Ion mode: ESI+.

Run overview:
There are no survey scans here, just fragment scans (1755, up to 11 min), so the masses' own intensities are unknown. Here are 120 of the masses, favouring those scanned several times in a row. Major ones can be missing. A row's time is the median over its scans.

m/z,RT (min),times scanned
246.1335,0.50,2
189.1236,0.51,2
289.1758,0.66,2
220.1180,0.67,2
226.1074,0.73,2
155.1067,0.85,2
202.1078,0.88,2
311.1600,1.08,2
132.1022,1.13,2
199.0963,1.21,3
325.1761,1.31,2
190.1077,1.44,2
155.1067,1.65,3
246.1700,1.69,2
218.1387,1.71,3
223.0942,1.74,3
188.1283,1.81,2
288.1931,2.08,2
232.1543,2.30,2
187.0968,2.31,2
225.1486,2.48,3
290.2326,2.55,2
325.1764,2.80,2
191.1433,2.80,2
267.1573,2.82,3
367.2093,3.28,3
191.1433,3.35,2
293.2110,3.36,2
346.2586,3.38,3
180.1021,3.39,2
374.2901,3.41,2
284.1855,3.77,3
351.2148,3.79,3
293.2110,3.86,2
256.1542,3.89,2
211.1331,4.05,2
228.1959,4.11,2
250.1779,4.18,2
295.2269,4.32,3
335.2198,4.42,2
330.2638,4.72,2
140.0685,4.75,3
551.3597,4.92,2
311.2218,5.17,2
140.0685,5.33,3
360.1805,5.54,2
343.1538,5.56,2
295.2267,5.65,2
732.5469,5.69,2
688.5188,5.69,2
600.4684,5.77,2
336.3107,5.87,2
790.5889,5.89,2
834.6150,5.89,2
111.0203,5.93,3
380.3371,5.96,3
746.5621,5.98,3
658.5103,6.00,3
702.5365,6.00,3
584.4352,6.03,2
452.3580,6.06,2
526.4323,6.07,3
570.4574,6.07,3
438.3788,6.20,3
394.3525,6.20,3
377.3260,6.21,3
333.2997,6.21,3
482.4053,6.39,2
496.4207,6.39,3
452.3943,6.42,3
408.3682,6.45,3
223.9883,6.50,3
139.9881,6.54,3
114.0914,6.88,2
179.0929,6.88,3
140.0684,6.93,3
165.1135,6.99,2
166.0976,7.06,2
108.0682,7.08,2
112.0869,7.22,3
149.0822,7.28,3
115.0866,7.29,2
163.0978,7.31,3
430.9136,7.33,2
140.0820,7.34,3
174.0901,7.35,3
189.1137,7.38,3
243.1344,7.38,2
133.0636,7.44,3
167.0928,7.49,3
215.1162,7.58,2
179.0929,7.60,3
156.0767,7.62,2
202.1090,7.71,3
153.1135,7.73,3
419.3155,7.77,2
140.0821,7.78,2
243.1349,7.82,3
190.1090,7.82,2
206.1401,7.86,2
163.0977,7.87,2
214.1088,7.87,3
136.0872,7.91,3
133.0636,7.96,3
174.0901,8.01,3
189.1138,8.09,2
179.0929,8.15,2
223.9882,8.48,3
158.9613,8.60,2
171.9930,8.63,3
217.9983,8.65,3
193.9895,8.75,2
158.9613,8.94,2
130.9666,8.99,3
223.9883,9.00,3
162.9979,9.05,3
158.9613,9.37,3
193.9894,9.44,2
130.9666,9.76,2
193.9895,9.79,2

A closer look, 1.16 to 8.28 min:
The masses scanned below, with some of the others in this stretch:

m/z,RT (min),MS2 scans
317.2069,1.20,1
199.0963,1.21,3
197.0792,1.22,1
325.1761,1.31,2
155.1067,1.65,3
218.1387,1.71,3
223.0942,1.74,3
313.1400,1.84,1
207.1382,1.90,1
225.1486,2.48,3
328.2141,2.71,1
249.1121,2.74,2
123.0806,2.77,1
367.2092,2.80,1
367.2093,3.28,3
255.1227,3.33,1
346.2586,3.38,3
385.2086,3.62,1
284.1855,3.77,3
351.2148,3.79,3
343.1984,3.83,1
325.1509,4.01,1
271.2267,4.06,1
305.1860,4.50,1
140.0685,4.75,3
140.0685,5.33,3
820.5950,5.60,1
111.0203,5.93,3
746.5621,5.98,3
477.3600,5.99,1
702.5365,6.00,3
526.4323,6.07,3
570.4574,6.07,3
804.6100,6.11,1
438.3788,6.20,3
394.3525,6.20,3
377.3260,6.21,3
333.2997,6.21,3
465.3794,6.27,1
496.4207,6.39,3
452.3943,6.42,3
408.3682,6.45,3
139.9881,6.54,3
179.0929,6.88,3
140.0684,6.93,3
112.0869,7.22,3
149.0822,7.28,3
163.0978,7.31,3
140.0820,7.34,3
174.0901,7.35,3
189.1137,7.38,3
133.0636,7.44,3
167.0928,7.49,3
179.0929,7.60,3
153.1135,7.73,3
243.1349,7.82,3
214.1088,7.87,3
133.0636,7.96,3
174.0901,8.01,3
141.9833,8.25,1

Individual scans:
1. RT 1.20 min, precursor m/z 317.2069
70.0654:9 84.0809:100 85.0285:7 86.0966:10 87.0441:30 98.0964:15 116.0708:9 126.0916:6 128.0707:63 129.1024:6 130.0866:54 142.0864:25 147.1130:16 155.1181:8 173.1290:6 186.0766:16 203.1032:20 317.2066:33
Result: Ion C15H29N2O5+, likely [M+H]+ of C15H28N2O5; structure open. Class: Carboxylic acids and derivatives.
Fragment ions: 317.2066 = precursor | 203.1032 = C8H15N2O4+ | 186.0766 = C8H12NO4+ | 173.1290 = C8H17N2O2+ | 155.1181 = C8H15N2O+ | 147.1130 = C6H15N2O2+ | 142.0864 = C7H12NO2+ | 130.0866 = C6H12NO2+ | 129.1024 = C6H13N2O+ | 128.0707 = C6H10NO2+ | 126.0916 = C7H12NO+ | 116.0708 = C5H10NO2+ | 98.0964 = C6H12N+ | 87.0441 = C4H7O2+ | 86.0966 = C5H12N+ | 85.0285 = C4H5O2+ | 84.0809 = C5H10N+ | 70.0654 = C4H8N+

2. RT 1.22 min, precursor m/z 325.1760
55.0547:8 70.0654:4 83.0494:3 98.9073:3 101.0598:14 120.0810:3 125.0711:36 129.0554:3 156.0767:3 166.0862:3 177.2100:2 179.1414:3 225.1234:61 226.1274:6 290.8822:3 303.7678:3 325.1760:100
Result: Ion formula probably C16H25N2O5+. This scan alone may not settle the call.
Fragment ions: 325.1760 = precursor | 225.1234 = C11H17N2O3+ | 166.0862 = C9H12NO2+ | 129.0554 = C6H9O3+ | 125.0711 = C6H9N2O+ | 120.0810 = C8H10N+ | 101.0598 = C5H9O2+ | 83.0494 = C5H7O+ | 70.0654 = C4H8N+ | 55.0547 = C4H7+

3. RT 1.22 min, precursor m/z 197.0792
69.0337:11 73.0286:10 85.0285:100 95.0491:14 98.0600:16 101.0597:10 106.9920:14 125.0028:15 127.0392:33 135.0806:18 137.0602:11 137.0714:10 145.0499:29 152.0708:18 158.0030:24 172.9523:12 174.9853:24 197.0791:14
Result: Small ions: 152.0708 C8H10NO2+, 145.0499 C6H9O4+, 137.0714 C7H9N2O+, 135.0806 C9H11O+, 127.0392 C6H7O3+, 101.0597 C5H9O2+, 95.0491 C6H7O+, 85.0285 C4H5O2+, 73.0286 C3H5O2+, 69.0337 C4H5O+.

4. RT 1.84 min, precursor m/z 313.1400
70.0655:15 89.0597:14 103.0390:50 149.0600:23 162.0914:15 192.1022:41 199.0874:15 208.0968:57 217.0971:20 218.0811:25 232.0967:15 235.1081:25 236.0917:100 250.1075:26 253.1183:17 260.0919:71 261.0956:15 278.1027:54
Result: Ion C14H21N2O6+, likely [M+H]+ of C14H20N2O6; structure open.
Fragment ions: 278.1027 = C14H16NO5+ (H2O + NH3 lost) | 260.0919 = C14H14NO4+ (2 H2O + NH3 lost) | 253.1183 = C12H17N2O4+ (C2H4O2 lost) | 250.1075 = C13H16NO4+ (CH5NO2 lost) | 236.0917 = C12H14NO4+ (C2H7NO2 lost) | 235.1081 = C12H15N2O3+ (C2H6O3 lost) | 232.0967 = C13H14NO3+ | 218.0811 = C12H12NO3+ | 217.0971 = C12H13N2O2+ | 208.0968 = C11H14NO3+ | 199.0874 = C12H11N2O+ | 192.1022 = C11H14NO2+ | 162.0914 = C10H12NO+ | 149.0600 = C9H9O2+ | 103.0390 = C4H7O3+ | 89.0597 = C4H9O2+ | 70.0655 = C4H8N+

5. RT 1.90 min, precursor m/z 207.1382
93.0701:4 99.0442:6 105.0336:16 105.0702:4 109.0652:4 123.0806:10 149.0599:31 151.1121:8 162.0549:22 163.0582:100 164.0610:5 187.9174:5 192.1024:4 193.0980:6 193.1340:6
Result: Ion formula probably C13H19O2+. This scan alone may not settle the call. Much of the strong signal is not assigned to this ion.

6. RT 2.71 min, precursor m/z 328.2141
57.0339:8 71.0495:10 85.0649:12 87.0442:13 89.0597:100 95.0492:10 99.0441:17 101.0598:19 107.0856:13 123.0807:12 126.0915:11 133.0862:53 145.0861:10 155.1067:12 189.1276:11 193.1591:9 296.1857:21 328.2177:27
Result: Small ions: 133.0862 C6H13O3+, 126.0915 C7H12NO+, 123.0807 C8H11O+, 107.0856 C8H11+, 101.0598 C5H9O2+, 99.0441 C5H7O2+, 95.0492 C6H7O+, 89.0597 C4H9O2+, 87.0442 C4H7O2+, 85.0649 C5H9O+, 71.0495 C4H7O+, 57.0339 C3H5O+. Possible markers: 133.0862 (polyethylene glycol unit), 89.0597 (polyethylene glycol unit).

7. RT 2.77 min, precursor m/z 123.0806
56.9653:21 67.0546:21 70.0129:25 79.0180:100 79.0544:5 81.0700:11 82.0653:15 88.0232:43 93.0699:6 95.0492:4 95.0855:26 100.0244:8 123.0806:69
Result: Ion C8H11O+, likely [M+H]+ of C8H10O; structure open.
Fragment ions: 123.0806 = precursor | 95.0855 = C7H11+ (CO lost) | 95.0492 = C6H7O+ (C2H4 lost) | 93.0699 = C7H9+ (CH2O lost) | 81.0700 = C6H9+ (C2H2O lost) | 79.0544 = C6H7+ (C2H4O lost) | 79.0180 = C5H3O+ (C3H8 lost) | 67.0546 = C5H7+ (C3H4O lost)

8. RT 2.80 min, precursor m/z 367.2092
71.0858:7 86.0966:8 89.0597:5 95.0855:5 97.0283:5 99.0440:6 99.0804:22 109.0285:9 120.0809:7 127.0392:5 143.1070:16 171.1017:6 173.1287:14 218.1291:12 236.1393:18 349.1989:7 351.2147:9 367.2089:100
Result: Level 4: C16H26N6O4 | [M+H]+.
Fragment ions: 367.2089 = precursor | 349.1989 = C16H25N6O3+ (H2O lost) | 236.1393 = C12H18N3O2+ | 218.1291 = C12H16N3O+ | 173.1287 = C8H17N2O2+ | 171.1017 = C9H15O3+ | 143.1070 = C8H15O2+ | 127.0392 = C6H7O3+ | 120.0809 = C8H10N+ | 109.0285 = C6H5O2+ | 99.0804 = C6H11O+ | 99.0440 = C5H7O2+ | 97.0283 = C5H5O2+ | 95.0855 = C7H11+ | 86.0966 = C5H12N+ | 71.0858 = C5H11+

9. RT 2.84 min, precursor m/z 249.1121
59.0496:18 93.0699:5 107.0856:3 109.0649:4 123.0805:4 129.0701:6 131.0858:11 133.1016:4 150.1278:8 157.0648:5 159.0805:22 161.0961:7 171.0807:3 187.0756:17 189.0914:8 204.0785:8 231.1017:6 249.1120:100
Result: The ion is C14H17O4+.
Fragment ions: 249.1120 = precursor | 231.1017 = C14H15O3+ (H2O lost) | 204.0785 = C12H12O3+• | 189.0914 = C12H13O2+ (C2H4O2 lost) | 187.0756 = C12H11O2+ (C2H6O2 lost) | 171.0807 = C12H11O+ (C2H6O3 lost) | 161.0961 = C11H13O+ (C3H4O3 lost) | 159.0805 = C11H11O+ (C3H6O3 lost) | 157.0648 = C11H9O+ (C3H8O3 lost) | 133.1016 = C10H13+ | 131.0858 = C10H11+ | 129.0701 = C10H9+ | 123.0805 = C8H11O+ | 109.0649 = C7H9O+ | 107.0856 = C8H11+ | 93.0699 = C7H9+ | 59.0496 = C3H7O+

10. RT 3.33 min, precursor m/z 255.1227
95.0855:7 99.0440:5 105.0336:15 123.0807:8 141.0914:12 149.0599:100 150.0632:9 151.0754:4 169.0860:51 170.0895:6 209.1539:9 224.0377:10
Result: [M+H]+ of C13H18O5; best candidate, uncertain: 2-[2-(2-hydroxyethoxy)ethoxy]ethyl benzoate, O=C(OCCOCCOCCO)c1ccccc1. Class: Benzene and substituted derivatives.
Structure candidates for C13H18O5 [M+H]+, most likely first: 2-[2-(2-hydroxyethoxy)ethoxy]ethyl benzoate, O=C(OCCOCCOCCO)c1ccccc1: 0.59 | not listed: 0.41
Fragment ions: 169.0860 = C9H13O3+ (C4H6O2 lost) | 151.0754 = C9H11O2+ | 149.0599 = C9H9O2+ | 141.0914 = C8H13O2+ | 123.0807 = C8H11O+ | 105.0336 = C7H5O+ | 99.0440 = C5H7O2+ | 95.0855 = C7H11+

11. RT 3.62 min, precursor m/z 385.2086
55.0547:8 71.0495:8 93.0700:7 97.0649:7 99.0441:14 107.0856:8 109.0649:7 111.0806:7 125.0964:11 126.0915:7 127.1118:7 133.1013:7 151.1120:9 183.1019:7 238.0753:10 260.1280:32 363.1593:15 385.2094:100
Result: Small ions: 151.1120 C10H15O+, 133.1013 C10H13+, 127.1118 C8H15O+, 126.0915 C7H12NO+, 125.0964 C8H13O+, 111.0806 C7H11O+, 109.0649 C7H9O+, 107.0856 C8H11+, 99.0441 C5H7O2+, 97.0649 C6H9O+, 93.0700 C7H9+, 71.0495 C4H7O+, 55.0547 C4H7+.

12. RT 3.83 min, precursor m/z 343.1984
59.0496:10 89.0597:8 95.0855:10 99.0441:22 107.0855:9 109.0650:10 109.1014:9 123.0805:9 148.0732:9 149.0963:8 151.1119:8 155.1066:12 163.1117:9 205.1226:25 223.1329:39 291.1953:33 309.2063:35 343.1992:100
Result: Ion formula probably C18H28N2NaO3+. This ion alone may not settle the call.
Fragment ions: 343.1992 = precursor | 291.1953 = C18H27O3+ (HN2Na lost) | 223.1329 = C13H19O3+ | 205.1226 = C13H17O2+ | 163.1117 = C11H15O+ | 155.1066 = C9H15O2+ | 151.1119 = C10H15O+ | 149.0963 = C10H13O+ | 148.0732 = C7H11NNaO+ | 123.0805 = C8H11O+ | 109.1014 = C8H13+ | 109.0650 = C7H9O+ | 107.0855 = C8H11+ | 99.0441 = C5H7O2+ | 95.0855 = C7H11+ | 59.0496 = C3H7O+

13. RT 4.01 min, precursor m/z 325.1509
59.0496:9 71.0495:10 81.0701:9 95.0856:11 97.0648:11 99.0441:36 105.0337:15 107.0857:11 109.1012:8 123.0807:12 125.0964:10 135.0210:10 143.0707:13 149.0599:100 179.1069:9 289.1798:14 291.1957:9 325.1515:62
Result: Ion formula probably C17H22N2NaO3+. This ion alone may not settle the call.
Fragment ions: 325.1515 = precursor | 179.1069 = C11H15O2+ | 149.0599 = C9H9O2+ | 143.0707 = C7H11O3+ | 125.0964 = C8H13O+ | 123.0807 = C8H11O+ | 109.1012 = C8H13+ | 107.0857 = C8H11+ | 105.0337 = C7H5O+ | 99.0441 = C5H7O2+ | 97.0648 = C6H9O+ | 95.0856 = C7H11+ | 81.0701 = C6H9+ | 71.0495 = C4H7O+ | 59.0496 = C3H7O+

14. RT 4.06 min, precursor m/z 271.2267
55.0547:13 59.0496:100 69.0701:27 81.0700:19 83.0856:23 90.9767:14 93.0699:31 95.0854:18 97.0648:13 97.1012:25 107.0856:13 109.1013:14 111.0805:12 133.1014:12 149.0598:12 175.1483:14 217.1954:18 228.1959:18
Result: Ion C16H31O3+, likely [M+H]+ of C16H30O3; structure open.
Fragment ions: 217.1954 = C16H25+ (3 H2O lost) | 175.1483 = C13H19+ | 133.1014 = C10H13+ | 111.0805 = C7H11O+ | 109.1013 = C8H13+ | 107.0856 = C8H11+ | 97.1012 = C7H13+ | 97.0648 = C6H9O+ | 95.0854 = C7H11+ | 93.0699 = C7H9+ | 83.0856 = C6H11+ | 81.0700 = C6H9+ | 69.0701 = C5H9+ | 59.0496 = C3H7O+ | 55.0547 = C4H7+

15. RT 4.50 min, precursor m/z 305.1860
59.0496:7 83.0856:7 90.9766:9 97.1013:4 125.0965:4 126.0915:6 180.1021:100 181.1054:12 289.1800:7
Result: Small ions: 126.0915 C7H12NO+, 83.0856 C6H11+, 59.0496 C3H7O+. Formula candidates: C17H25N2O3+ 0.49.

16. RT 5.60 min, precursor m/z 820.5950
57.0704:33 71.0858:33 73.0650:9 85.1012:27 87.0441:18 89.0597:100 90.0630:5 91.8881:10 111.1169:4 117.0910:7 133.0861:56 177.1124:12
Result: Ion C40H86NO15+, likely [M+NH4]+ of C40H82O15; structure open.
Fragment ions: 177.1124 = C8H17O4+ | 133.0861 = C6H13O3+ | 117.0910 = C6H13O2+ | 111.1169 = C8H15+ | 89.0597 = C4H9O2+ | 87.0441 = C4H7O2+ | 85.1012 = C6H13+ | 73.0650 = C4H9O+ | 71.0858 = C5H11+ | 57.0704 = C4H9+

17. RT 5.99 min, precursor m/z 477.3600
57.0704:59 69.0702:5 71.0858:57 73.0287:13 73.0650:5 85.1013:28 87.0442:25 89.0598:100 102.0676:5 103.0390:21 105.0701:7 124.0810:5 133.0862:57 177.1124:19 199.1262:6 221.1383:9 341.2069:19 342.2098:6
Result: Small ions: 133.0862 C6H13O3+, 105.0701 C8H9+, 103.0390 C4H7O3+, 89.0598 C4H9O2+, 87.0442 C4H7O2+, 85.1013 C6H13+, 73.0650 C4H9O+, 73.0287 C3H5O2+, 71.0858 C5H11+, 69.0702 C5H9+, 57.0704 C4H9+. Possible markers: 133.0862 (polyethylene glycol unit), 89.0598 (polyethylene glycol unit).

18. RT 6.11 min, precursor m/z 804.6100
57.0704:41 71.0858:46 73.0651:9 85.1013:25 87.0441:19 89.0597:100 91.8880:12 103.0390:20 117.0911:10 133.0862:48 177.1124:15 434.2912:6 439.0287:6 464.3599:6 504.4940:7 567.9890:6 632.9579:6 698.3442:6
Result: Small ions: 133.0862 C6H13O3+, 117.0911 C6H13O2+, 103.0390 C4H7O3+, 89.0597 C4H9O2+, 87.0441 C4H7O2+, 85.1013 C6H13+, 73.0651 C4H9O+, 71.0858 C5H11+, 57.0704 C4H9+. Possible markers: 133.0862 (polyethylene glycol unit), 89.0597 (polyethylene glycol unit).

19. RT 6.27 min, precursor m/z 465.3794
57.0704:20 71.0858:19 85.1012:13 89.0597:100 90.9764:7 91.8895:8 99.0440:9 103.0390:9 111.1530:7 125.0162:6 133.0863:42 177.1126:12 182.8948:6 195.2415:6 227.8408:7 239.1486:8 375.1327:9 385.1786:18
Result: Ion C25H53O7+, likely [M+H]+ of C25H52O7; structure open. Class: Organooxygen compounds.
Fragment ions: 239.1486 = C10H23O6+ | 103.0390 = C4H7O3+ | 99.0440 = C5H7O2+ | 85.1012 = C6H13+ | 71.0858 = C5H11+ | 57.0704 = C4H9+

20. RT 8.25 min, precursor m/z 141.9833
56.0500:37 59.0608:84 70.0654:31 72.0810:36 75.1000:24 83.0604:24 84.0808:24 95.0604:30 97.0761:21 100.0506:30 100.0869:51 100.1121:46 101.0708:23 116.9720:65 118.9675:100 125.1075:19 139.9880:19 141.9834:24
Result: No annotation.

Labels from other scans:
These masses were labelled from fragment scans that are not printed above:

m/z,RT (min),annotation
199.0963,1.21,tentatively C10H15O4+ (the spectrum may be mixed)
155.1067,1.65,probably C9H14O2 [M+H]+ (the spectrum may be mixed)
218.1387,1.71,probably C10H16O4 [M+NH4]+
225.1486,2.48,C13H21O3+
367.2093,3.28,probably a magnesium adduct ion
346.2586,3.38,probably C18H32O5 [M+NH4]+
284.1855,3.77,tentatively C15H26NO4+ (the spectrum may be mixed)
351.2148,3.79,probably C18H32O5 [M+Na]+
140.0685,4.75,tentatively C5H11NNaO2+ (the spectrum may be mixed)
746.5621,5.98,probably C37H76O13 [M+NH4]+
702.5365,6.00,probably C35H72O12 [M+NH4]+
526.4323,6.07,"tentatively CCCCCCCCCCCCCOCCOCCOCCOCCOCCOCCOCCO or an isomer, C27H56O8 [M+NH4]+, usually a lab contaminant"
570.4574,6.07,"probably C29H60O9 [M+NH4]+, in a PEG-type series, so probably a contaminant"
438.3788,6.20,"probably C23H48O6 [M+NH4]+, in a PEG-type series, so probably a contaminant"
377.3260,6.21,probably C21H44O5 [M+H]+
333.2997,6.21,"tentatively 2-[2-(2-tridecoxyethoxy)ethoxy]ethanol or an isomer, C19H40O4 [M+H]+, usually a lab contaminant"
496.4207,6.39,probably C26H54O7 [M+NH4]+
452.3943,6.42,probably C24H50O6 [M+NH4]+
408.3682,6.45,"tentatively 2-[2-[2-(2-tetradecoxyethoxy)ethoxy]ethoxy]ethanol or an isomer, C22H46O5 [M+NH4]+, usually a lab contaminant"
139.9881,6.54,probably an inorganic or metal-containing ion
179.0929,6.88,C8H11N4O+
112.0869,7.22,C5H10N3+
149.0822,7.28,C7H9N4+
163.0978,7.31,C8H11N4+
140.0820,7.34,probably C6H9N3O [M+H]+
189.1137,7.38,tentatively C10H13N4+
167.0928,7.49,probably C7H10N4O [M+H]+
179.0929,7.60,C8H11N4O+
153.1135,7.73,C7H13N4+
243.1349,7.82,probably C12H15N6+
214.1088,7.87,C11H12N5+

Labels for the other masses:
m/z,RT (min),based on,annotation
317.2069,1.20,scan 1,probably C15H28N2O5 [M+H]+
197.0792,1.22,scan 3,unknown
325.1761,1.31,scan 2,tentatively C16H25N2O5+
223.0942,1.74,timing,probably [M+Na]+ of the molecule that gives 218.1387 (C10H16O4)
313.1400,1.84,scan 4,probably C14H20N2O6 [M+H]+
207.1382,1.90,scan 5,tentatively C13H19O2+ (the spectrum may be mixed)
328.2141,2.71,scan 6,unknown
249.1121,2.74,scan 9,C14H17O4+
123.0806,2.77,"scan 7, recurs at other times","probably C8H10O [M+H]+ (perhaps background, or a peak's tail)"
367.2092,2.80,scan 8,probably C16H26N6O4 [M+H]+
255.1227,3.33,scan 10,"tentatively 2-[2-(2-hydroxyethoxy)ethoxy]ethyl benzoate, C13H18O5 [M+H]+, usually a lab contaminant"
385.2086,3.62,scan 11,unknown
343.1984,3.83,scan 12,tentatively C18H28N2NaO3+
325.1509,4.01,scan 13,tentatively C17H22N2NaO3+
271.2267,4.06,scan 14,probably C16H30O3 [M+H]+
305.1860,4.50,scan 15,unknown
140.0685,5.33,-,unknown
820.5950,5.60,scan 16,probably C40H82O15 [M+NH4]+
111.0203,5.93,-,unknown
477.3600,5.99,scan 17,unknown
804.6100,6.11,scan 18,unknown
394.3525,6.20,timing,probably [M+NH4]+ of the molecule that gives 377.3260 (C21H44O5)
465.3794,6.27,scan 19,probably C25H52O7 [M+H]+
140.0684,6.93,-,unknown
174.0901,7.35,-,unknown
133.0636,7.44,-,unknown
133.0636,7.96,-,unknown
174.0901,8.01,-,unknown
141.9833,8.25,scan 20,unknown

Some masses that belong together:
- At 1.71 min, 2 masses probably come from one molecule, C10H16O4: 218.1387 [M+NH4]+ and 223.0942 [M+Na]+.
- At 6.21 min, 2 masses probably come from one molecule, C21H44O5: 377.3260 [M+H]+ and 394.3525 [M+NH4]+.